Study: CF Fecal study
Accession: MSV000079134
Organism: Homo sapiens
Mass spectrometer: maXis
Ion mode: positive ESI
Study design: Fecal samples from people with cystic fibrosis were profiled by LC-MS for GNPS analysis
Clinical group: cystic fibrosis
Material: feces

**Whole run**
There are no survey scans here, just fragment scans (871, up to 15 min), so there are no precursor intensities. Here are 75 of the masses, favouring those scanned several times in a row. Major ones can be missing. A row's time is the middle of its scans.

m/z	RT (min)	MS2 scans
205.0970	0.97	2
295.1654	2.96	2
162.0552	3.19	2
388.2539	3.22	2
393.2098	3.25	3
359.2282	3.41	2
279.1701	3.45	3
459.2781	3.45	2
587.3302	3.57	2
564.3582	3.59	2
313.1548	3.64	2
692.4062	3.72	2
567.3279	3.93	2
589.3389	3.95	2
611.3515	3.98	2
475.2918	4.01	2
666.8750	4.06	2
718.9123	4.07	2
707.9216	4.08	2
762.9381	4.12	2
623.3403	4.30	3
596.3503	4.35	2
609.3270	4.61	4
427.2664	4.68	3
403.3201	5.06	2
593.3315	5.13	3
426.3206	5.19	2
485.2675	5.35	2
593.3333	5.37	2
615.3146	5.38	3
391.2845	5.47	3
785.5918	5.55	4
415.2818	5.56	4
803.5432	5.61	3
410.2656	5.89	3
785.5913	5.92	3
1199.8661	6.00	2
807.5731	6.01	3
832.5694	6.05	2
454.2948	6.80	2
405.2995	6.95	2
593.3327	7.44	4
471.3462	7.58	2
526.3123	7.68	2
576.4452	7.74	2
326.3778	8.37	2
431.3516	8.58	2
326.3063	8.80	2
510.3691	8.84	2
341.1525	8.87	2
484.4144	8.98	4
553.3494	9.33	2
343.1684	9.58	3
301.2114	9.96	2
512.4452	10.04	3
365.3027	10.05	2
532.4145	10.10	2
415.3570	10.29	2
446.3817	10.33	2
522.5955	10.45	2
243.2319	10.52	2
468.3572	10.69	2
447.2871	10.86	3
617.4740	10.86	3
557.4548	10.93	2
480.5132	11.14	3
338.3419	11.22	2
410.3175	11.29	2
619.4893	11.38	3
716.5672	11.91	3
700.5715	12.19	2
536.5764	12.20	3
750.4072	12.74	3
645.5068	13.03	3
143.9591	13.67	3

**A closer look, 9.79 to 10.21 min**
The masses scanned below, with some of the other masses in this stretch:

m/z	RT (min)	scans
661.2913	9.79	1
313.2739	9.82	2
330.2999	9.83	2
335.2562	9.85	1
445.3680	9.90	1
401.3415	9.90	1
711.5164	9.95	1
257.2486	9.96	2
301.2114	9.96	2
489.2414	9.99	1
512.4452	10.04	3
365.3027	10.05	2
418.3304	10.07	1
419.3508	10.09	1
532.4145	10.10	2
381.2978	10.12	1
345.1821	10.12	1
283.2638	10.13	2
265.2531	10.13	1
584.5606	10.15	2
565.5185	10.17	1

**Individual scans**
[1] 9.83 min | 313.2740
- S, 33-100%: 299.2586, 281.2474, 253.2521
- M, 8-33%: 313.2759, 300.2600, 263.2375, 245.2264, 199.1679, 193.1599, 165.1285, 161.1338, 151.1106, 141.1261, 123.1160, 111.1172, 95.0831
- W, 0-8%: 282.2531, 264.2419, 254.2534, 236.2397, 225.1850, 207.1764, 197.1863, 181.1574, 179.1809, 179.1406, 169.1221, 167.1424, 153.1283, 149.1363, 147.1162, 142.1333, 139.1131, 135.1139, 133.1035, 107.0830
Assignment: Likely formula C19H36O3 ([M+H]+, ion C19H37O3+). Estimated probability 0.83. Class: Fatty Acyls. A better scan would help confirm this.

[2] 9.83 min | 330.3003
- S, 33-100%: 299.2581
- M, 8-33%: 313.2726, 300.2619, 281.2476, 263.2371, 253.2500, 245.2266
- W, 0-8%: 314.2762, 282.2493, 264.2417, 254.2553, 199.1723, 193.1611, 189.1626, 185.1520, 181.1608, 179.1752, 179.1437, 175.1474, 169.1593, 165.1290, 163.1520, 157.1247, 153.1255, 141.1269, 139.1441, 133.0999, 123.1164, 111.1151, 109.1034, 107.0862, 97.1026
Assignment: Appears at about the same time as scan 1, and together they fit one molecule, C19H36O3, as [M+H]+ there and [M+NH4]+ here. The ion is then C19H40NO3+.
Candidates for C19H36O3 [M+NH4]+, with the chance of each:
Methyl 10-oxooctadecanoate, CCCCCCCCC(=O)CCCCCCCCC(=O)OC 26%
Methyl 12-oxooctadecanoate, CCCCCCC(=O)CCCCCCCCCCC(=O)OC 5%
Methyl 9-oxooctadecanoate, CCCCCCCCCC(=O)CCCCCCCC(=O)OC 3%
none of these 66%

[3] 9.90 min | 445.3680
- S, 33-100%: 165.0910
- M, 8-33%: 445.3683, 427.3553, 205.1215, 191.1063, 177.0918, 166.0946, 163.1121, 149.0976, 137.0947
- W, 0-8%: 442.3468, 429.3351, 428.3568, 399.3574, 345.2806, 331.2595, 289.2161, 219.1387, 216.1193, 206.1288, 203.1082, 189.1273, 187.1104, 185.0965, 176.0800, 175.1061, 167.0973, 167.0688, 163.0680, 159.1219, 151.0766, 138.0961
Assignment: Composition C29H49O3+; not identified further. A better scan would help confirm this. Estimated probability 0.94.

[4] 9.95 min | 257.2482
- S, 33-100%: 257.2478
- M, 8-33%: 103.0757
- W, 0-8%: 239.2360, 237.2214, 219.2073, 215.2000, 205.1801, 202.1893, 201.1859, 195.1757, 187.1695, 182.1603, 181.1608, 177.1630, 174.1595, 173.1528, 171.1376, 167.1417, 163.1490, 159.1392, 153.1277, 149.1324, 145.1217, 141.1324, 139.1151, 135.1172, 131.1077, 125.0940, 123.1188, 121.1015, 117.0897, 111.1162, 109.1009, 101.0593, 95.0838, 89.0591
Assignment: Best ion formula, uncertain: C16H33O2+.

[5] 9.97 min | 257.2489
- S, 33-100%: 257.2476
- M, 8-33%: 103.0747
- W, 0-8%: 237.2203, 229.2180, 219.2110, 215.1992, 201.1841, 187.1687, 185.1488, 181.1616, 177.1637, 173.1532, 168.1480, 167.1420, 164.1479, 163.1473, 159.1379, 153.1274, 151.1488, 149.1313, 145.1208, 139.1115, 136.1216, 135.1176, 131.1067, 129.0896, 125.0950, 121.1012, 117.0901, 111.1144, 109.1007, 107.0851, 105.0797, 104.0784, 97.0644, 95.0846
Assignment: Best ion formula, uncertain: C16H33O2+. Estimated probability 0.80.
Candidates for C16H32O2 [M+H]+, with the chance of each:
Methyl pentadecanoate, CCCCCCCCCCCCCCC(=O)OC 18%
none of these 82%

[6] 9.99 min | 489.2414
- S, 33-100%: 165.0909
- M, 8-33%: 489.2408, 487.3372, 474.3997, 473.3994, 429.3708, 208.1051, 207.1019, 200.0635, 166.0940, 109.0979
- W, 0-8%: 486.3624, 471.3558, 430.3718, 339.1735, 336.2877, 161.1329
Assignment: Tentative formulas, best first: C22H43NaO6PS+ 0.13; C20H38N2NaO10+ 0.12. By mass alone: 161.1329 C12H17+.

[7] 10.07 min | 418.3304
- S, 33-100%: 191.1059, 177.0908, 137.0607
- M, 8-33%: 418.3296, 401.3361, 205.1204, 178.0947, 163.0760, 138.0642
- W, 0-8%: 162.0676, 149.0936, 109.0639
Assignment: Composition C26H44NO3+; not identified further. A better scan would help confirm this. Estimated probability 0.95.

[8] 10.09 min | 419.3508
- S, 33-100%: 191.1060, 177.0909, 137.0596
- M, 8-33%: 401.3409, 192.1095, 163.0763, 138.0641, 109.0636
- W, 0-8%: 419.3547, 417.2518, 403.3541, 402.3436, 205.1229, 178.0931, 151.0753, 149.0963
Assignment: Fragments: 177.0909 C11H13O2+, 137.0596 C8H9O2+. Composition C27H47O3+; not identified further. Estimated probability 1.00. Class: Prenol lipids.

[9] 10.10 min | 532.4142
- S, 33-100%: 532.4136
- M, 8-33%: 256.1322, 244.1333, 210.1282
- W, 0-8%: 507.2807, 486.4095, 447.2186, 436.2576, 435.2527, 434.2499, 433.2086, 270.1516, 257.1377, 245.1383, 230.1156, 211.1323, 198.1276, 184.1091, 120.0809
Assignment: Losses from the precursor: CH2O2 to 486.4095. By mass alone: 120.0809 C8H10N+.

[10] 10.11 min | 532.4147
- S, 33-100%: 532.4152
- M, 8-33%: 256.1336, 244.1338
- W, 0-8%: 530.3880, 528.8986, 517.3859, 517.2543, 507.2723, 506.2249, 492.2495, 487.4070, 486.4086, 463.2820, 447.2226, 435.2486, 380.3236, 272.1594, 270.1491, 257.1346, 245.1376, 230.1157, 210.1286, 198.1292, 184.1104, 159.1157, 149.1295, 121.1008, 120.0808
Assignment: Losses from the precursor: CH2O2 to 486.4086. By mass alone: 121.1008 C9H13+, 120.0808 C8H10N+.

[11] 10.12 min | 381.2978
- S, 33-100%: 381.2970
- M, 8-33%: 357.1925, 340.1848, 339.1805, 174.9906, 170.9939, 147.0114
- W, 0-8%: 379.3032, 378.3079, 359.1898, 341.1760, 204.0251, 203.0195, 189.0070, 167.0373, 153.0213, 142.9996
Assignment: Best ion formula, uncertain: C21H42NaO4+. A better scan would help confirm this.

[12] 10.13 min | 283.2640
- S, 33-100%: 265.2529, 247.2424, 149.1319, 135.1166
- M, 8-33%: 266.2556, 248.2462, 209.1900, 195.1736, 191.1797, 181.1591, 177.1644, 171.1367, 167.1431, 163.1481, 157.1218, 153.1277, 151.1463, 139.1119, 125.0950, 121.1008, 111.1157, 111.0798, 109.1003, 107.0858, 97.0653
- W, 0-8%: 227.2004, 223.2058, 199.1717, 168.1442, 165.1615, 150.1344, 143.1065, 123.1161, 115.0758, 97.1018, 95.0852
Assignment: Assigned product ions: 265.2529 C18H33O+, 247.2424 C18H31+. Composition C18H35O2+; not identified further. Estimated probability 1.00.

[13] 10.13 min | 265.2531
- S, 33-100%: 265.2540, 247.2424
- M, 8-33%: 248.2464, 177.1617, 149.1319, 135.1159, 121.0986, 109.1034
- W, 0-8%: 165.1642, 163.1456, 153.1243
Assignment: Composition C18H33O+; not identified further. A better scan would help confirm this. Estimated probability 0.98.

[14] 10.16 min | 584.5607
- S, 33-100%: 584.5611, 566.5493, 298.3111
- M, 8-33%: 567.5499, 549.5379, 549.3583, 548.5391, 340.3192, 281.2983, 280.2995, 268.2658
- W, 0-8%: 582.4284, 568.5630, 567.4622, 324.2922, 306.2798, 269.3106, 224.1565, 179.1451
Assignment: Likely formula C36H73NO4 ([M+H]+, ion C36H74NO4+). Estimated probability 0.80.

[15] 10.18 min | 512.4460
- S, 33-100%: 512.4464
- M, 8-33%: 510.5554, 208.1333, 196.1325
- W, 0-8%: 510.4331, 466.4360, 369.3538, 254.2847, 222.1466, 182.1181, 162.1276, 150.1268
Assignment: By mass alone: 162.1276 C11H16N+, 150.1268 C10H16N+.

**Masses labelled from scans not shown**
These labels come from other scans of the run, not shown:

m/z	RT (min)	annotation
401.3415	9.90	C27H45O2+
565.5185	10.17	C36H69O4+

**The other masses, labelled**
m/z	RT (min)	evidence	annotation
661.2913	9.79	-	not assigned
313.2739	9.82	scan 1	probably C19H36O3 [M+H]+
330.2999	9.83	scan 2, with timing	probably [M+NH4]+ of the molecule that gives 313.2739 (C19H36O3)
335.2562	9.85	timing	probably [M+Na]+ of the molecule that gives 313.2739 (C19H36O3)
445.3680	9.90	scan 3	probably C29H49O3+
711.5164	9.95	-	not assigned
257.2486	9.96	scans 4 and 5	tentatively C16H33O2+
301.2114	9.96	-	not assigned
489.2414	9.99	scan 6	not assigned
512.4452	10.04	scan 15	not assigned
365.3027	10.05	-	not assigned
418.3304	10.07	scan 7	probably C26H44NO3+
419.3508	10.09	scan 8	C27H47O3+
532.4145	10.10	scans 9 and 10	not assigned
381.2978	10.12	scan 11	tentatively C21H42NaO4+
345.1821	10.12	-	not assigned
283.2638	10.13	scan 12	C18H35O2+
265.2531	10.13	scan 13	probably C18H33O+
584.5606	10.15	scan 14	probably C36H73NO4 [M+H]+

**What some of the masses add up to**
- At 9.82 min, 3 masses probably come from one molecule, C19H36O3: 313.2739 [M+H]+, 335.2562 [M+Na]+ and 330.2999 [M+NH4]+.